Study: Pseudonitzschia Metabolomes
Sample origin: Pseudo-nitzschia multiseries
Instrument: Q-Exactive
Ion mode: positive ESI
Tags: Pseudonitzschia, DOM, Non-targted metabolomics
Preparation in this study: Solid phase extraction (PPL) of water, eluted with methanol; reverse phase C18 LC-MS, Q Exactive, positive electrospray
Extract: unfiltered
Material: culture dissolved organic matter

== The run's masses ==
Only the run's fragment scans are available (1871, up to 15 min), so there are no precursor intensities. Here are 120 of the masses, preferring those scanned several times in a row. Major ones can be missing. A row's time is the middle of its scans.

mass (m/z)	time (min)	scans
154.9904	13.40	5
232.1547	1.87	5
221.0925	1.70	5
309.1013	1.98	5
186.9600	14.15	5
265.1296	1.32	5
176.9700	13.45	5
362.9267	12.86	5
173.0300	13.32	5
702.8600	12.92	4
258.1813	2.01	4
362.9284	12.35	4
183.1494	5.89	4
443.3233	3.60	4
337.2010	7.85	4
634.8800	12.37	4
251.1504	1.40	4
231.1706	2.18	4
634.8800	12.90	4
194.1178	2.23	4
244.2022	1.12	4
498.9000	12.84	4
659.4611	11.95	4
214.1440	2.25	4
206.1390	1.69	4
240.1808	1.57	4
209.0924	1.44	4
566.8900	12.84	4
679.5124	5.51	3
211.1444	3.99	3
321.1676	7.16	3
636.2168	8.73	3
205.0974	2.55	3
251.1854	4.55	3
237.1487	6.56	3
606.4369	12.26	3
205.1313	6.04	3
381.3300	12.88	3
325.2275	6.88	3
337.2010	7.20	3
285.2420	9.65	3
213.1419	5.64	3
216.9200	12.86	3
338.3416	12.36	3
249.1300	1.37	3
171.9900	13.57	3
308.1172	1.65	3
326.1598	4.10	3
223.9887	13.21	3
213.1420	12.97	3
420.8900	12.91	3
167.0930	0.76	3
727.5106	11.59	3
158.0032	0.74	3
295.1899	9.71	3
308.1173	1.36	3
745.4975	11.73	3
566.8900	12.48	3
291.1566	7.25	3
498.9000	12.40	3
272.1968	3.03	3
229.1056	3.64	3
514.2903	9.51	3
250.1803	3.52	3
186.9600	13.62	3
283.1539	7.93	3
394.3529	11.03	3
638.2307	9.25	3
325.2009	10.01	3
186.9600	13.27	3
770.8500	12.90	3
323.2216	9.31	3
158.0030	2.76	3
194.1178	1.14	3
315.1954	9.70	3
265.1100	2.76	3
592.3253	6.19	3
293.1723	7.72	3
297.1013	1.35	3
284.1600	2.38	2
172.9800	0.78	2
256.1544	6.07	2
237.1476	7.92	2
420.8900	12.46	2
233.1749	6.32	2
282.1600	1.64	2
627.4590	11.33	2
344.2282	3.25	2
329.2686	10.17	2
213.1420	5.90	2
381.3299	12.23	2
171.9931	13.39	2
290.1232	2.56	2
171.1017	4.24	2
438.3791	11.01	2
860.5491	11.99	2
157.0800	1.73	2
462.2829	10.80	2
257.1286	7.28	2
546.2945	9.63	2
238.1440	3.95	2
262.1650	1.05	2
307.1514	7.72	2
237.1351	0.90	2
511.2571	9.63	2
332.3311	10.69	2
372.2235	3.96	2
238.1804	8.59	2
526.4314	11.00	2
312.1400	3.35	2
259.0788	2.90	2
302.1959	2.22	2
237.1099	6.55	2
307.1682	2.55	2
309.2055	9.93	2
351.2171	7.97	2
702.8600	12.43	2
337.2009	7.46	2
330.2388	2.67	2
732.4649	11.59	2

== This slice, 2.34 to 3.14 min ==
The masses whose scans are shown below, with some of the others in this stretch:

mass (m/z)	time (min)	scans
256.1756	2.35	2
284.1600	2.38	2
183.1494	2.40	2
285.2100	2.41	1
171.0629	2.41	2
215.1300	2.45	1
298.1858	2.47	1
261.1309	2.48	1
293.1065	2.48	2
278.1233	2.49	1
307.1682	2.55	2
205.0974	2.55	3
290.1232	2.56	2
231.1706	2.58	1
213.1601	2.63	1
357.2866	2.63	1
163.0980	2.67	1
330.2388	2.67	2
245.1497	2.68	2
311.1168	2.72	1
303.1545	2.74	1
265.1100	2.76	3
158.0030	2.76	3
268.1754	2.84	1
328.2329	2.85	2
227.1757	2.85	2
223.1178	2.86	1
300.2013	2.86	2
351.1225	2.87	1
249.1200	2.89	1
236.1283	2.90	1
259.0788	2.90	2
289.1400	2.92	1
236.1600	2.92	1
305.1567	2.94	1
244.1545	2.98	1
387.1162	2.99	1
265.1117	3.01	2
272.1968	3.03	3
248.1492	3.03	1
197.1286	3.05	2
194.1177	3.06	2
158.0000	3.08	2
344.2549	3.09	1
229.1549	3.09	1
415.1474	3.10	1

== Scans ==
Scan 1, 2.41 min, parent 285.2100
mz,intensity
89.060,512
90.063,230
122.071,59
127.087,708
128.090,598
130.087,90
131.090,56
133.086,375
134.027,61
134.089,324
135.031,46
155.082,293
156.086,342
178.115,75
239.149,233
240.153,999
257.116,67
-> Ion formula probably C12H30NO6+. What was isolated is the M+1 isotope of that ion.

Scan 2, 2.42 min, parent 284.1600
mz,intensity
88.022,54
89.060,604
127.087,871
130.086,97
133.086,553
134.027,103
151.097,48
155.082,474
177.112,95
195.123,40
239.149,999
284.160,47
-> By mass alone: 155.082 C7H11N2O2+, 133.086 C6H13O3+, 130.086 C6H12NO2+, 127.087 C6H11N2O+, 89.060 C4H9O2+.

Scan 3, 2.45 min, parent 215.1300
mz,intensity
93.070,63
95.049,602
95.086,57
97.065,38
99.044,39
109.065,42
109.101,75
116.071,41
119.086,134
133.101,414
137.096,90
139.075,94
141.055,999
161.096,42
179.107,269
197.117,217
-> By mass alone: 137.096 C9H13O+, 109.101 C8H13+, 95.086 C7H11+, 93.070 C7H9+.

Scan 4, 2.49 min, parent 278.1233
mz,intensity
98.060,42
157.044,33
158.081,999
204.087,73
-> C11H20NO7+; most likely C11H19NO7 as [M+H]+. No structure assigned. (p = 0.97). Likely class: Carboxylic acids and derivatives.
Fragment ions: 98.060: C5H8NO+; 158.081: C7H12NO3+; 204.087: C8H14NO5+ loss of C3H6O2

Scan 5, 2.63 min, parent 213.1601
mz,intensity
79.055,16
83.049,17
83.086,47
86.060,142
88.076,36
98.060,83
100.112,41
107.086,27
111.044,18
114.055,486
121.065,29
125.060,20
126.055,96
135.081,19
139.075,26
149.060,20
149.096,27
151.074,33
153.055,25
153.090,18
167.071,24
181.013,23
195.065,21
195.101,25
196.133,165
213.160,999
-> The ion is C11H21N2O2+. (p = 1.00).
Fragment ions: 83.086: C6H11+; 86.060: C4H8NO+; 88.076: C4H10NO+; 98.060: C5H8NO+; 100.112: C6H14N+; 107.086: C8H11+; 114.055: C5H8NO2+ loss of C6H13N; 121.065: C8H9O+; 125.060: C7H9O2+ loss of C4H12N2; 126.055: C6H8NO2+ loss of C5H13N; 139.075: C8H11O2+ loss of C3H10N2; 149.096: C10H13O+; 196.133: C11H18NO2+ loss of NH3; 213.160: precursor

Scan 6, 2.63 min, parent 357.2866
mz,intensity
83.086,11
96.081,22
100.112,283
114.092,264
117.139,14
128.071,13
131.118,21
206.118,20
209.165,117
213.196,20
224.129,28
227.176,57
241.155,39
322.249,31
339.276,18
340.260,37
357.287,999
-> C18H37N4O3+; most likely C18H36N4O3 as [M+H]+. No structure assigned. (p = 0.97).
Fragment ions: 96.081: C6H10N+; 100.112: C6H14N+; 114.092: C6H12NO+; 117.139: C6H17N2+; 128.071: C6H10NO2+; 131.118: C6H15N2O+; 209.165: C12H21N2O+; 213.196: C12H25N2O+; 227.176: C12H23N2O2+; 241.155: C12H21N2O3+; 322.249: C18H32N3O2+ loss of H2O + NH3; 339.276: C18H35N4O2+ loss of H2O; 340.260: C18H34N3O3+ loss of NH3; 357.287: precursor

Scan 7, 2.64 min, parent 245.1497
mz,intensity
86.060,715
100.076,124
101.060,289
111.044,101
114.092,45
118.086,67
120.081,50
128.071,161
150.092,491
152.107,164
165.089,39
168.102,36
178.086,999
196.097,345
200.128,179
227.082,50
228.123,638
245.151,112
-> The ion is C11H21N2O4+. (p = 0.99).
Fragment ions: 86.060: C4H8NO+; 100.076: C5H10NO+; 101.060: C5H9O2+; 111.044: C6H7O2+; 114.092: C6H12NO+; 118.086: C5H12NO2+; 120.081: C8H10N+; 128.071: C6H10NO2+; 150.092: C9H12NO+; 152.107: C9H14NO+ loss of C2H7NO3; 178.086: C10H12NO2+; 196.097: C10H14NO3+; 200.128: C10H18NO3+ loss of CH3NO; 228.123: C11H18NO4+ loss of NH3; 245.151: precursor

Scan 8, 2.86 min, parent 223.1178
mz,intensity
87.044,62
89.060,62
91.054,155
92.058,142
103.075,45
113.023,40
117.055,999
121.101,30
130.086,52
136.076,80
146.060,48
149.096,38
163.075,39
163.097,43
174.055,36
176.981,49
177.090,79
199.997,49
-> C9H19O6+; most likely C9H18O6 as [M+H]+. No structure assigned. (p = 0.93).
Fragment ions: 87.044: C4H7O2+; 89.060: C4H9O2+; 91.054: C7H7+; 103.075: C5H11O2+; 113.023: C5H5O3+; 117.055: C5H9O3+; 163.097: C7H15O4+ loss of C2H4O2

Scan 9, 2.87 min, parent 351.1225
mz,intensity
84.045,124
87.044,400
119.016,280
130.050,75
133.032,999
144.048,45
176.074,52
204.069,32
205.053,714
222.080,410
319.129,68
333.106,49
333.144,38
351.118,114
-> C13H23N2O7S+; most likely C13H22N2O7S as [M+H]+. No structure assigned. (p = 0.98). Likely class: Carboxylic acids and derivatives.
Fragment ions: 84.045: C4H6NO+; 87.044: C4H7O2+; 119.016: C4H7O2S+; 130.050: C5H8NO3+; 133.032: C5H9O2S+; 144.048: C6H10NOS+; 176.074: C7H14NO2S+; 205.053: C8H13O4S+; 222.080: C8H16NO4S+

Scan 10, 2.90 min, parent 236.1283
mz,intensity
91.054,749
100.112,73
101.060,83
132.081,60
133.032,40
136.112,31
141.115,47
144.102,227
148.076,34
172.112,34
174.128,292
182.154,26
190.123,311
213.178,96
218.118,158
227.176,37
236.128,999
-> C13H18NO3+; most likely C13H17NO3 as [M+H]+. No structure assigned. (p = 0.94).
Fragment ions: 91.054: C7H7+; 100.112: C6H14N+; 101.060: C5H9O2+; 132.081: C9H10N+; 136.112: C9H14N+; 144.102: C7H14NO2+ loss of C6H4O; 148.076: C9H10NO+ loss of C4H8O2; 172.112: C12H14N+ loss of CH2O2 + H2O; 174.128: C12H16N+ loss of CH2O3; 190.123: C12H16NO+ loss of CH2O2; 218.118: C13H16NO2+ loss of H2O; 236.128: precursor

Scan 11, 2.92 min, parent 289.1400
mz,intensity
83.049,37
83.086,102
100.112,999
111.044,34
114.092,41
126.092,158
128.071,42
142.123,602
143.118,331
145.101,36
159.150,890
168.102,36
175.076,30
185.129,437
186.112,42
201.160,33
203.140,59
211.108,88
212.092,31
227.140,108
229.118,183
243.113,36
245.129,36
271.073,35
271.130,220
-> C12H21N2O6+; most likely C12H20N2O6 as [M+H]+. No structure assigned. (p = 0.99). Likely class: Carboxylic acids and derivatives.
Fragment ions: 83.086: C6H11+; 100.112: C6H14N+; 114.092: C6H12NO+; 126.092: C7H12NO+; 128.071: C6H10NO2+; 142.123: C8H16NO+; 143.118: C7H15N2O+; 159.150: C8H19N2O+; 185.129: C9H17N2O2+; 186.112: C9H16NO3+; 203.140: C9H19N2O3+ loss of C3H2O3; 211.108: C10H15N2O3+ loss of C2H6O3; 229.118: C10H17N2O4+ loss of C2H4O2; 271.130: C12H19N2O5+ loss of H2O
Candidates for C12H20N2O6 [M+H]+, with the chance of each: O=C(O)CC(=O)NCCCCCCNC(=O)CC(=O)O (in silico) (13%); not listed (87%)

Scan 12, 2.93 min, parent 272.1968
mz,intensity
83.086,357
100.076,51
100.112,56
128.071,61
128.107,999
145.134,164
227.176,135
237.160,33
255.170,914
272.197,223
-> The ion is C13H26N3O3+. (p = 0.96). Likely class: Carboxylic acids and derivatives.
Fragment ions: 83.086: C6H11+; 100.076: C5H10NO+; 100.112: C6H14N+; 128.071: C6H10NO2+; 128.107: C7H14NO+; 145.134: C7H17N2O+; 227.176: C12H23N2O2+ loss of CH3NO; 255.170: C13H23N2O3+ loss of NH3; 272.197: precursor

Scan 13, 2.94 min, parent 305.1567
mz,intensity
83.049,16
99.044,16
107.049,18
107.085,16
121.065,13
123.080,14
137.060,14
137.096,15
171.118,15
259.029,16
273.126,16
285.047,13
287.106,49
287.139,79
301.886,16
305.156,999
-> By mass alone: 137.096 C9H13O+, 137.060 C8H9O2+, 121.065 C8H9O+, 107.085 C8H11+, 107.049 C7H7O+, 99.044 C5H7O2+, 83.049 C5H7O+.

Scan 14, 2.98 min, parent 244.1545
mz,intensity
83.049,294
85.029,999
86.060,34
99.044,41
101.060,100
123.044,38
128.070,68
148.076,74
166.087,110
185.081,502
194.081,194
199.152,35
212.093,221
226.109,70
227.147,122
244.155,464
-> The ion is C12H22NO4+. (p = 1.00). Likely class: Fatty Acyls.
Fragment ions: 83.049: C5H7O+; 85.029: C4H5O2+; 99.044: C5H7O2+; 101.060: C5H9O2+; 128.070: C6H10NO2+; 148.076: C9H10NO+; 166.087: C9H12NO2+; 185.081: C9H13O4+ loss of C3H9N; 244.155: precursor

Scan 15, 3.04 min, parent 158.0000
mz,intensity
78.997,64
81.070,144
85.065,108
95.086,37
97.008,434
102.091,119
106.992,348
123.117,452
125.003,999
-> No annotation.

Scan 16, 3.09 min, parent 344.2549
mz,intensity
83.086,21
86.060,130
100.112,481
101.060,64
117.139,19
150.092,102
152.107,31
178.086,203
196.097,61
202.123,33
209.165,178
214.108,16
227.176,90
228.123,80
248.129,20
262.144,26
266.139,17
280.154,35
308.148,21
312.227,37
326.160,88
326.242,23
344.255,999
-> C17H34N3O4+; most likely C17H33N3O4 as [M+H]+. No structure assigned. (p = 0.86).
Fragment ions: 83.086: C6H11+; 86.060: C4H8NO+; 100.112: C6H14N+; 101.060: C5H9O2+; 117.139: C6H17N2+; 150.092: C9H12NO+; 152.107: C9H14NO+; 178.086: C10H12NO2+; 209.165: C12H21N2O+; 227.176: C12H23N2O2+; 228.123: C11H18NO4+; 344.255: precursor

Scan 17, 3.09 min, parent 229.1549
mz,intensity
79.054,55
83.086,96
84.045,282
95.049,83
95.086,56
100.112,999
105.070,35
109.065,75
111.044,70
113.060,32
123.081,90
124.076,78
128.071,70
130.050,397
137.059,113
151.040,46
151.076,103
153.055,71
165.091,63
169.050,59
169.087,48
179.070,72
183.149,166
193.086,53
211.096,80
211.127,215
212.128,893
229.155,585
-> C11H21N2O3+; most likely C11H20N2O3 as [M+H]+. No structure assigned. (p = 0.94). Likely class: Carboxylic acids and derivatives.
Fragment ions: 79.054: C6H7+; 83.086: C6H11+; 84.045: C4H6NO+; 95.049: C6H7O+; 95.086: C7H11+; 100.112: C6H14N+; 109.065: C7H9O+; 111.044: C6H7O2+; 123.081: C8H11O+; 124.076: C7H10NO+; 128.071: C6H10NO2+; 130.050: C5H8NO3+ loss of C6H13N; 137.059: C8H9O2+; 151.076: C9H11O2+; 165.091: C10H13O2+; 169.087: C9H13O3+ loss of C2H8N2; 183.149: C10H19N2O+ loss of CH2O2; 212.128: C11H18NO3+ loss of NH3; 229.155: precursor
Candidates for C11H20N2O3 [M+H]+, with the chance of each: 2-amino-5-(cyclohexylamino)-5-oxopentanoic acid, NC(CCC(=O)NC1CCCCC1)C(=O)O (49%); not listed (51%)

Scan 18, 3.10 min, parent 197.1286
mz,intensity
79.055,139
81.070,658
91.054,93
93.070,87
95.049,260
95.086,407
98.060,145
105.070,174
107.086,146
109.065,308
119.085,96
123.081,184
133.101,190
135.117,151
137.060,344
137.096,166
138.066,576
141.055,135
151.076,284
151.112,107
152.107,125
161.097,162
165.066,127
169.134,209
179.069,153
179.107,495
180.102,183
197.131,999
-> Losses from the precursor: NH3 to 180.102, CO to 169.134, CH3NO to 152.107. By mass alone: 169.134 C9H17N2O+, 152.107 C9H14NO+, 151.112 C10H15O+, 151.076 C9H11O2+, 138.066 C6H8N3O+, 137.096 C9H13O+, 137.060 C8H9O2+, 135.117 C10H15+, 133.101 C10H13+, 123.081 C8H11O+, 119.085 C9H11+, 109.065 C7H9O+, 107.086 C8H11+, 105.070 C8H9+, 98.060 C5H8NO+, 95.086 C7H11+, 95.049 C6H7O+, 93.070 C7H9+, 91.054 C7H7+, 81.070 C6H9+, 79.055 C6H7+.

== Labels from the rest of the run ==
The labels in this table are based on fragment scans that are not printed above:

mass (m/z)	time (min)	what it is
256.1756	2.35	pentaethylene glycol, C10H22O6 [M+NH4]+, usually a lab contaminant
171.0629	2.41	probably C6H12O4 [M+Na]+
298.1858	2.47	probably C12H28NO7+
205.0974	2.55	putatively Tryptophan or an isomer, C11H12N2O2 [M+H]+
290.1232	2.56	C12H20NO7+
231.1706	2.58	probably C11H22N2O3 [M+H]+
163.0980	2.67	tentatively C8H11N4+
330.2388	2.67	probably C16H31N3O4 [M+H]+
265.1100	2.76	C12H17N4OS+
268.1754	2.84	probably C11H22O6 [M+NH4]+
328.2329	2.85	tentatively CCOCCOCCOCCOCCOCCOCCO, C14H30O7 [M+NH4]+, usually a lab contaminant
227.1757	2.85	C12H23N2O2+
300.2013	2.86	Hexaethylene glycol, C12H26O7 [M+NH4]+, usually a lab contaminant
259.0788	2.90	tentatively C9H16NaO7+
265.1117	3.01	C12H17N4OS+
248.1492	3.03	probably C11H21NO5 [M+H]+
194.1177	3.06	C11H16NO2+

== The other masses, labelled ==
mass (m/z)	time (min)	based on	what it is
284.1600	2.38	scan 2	unknown
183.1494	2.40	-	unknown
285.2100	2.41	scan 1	perhaps an isotope peak of C12H30NO6+
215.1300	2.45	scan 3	unknown
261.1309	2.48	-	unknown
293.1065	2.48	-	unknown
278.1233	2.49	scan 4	probably C11H19NO7 [M+H]+
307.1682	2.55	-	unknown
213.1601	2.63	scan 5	C11H21N2O2+
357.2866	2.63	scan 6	probably C18H36N4O3 [M+H]+
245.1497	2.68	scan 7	C11H21N2O4+
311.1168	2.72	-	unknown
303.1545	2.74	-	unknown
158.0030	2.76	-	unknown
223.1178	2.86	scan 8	probably C9H18O6 [M+H]+
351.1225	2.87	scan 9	probably C13H22N2O7S [M+H]+
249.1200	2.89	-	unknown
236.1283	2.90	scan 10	probably C13H17NO3 [M+H]+
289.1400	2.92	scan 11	probably C12H20N2O6 [M+H]+
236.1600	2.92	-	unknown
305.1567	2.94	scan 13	unknown
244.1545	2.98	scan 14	C12H22NO4+
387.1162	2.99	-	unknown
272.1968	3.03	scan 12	C13H26N3O3+
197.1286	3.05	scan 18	unknown
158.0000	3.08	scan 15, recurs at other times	unknown (perhaps background, or a peak's tail)
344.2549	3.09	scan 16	probably C17H33N3O4 [M+H]+
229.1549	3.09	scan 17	probably C11H20N2O3 [M+H]+
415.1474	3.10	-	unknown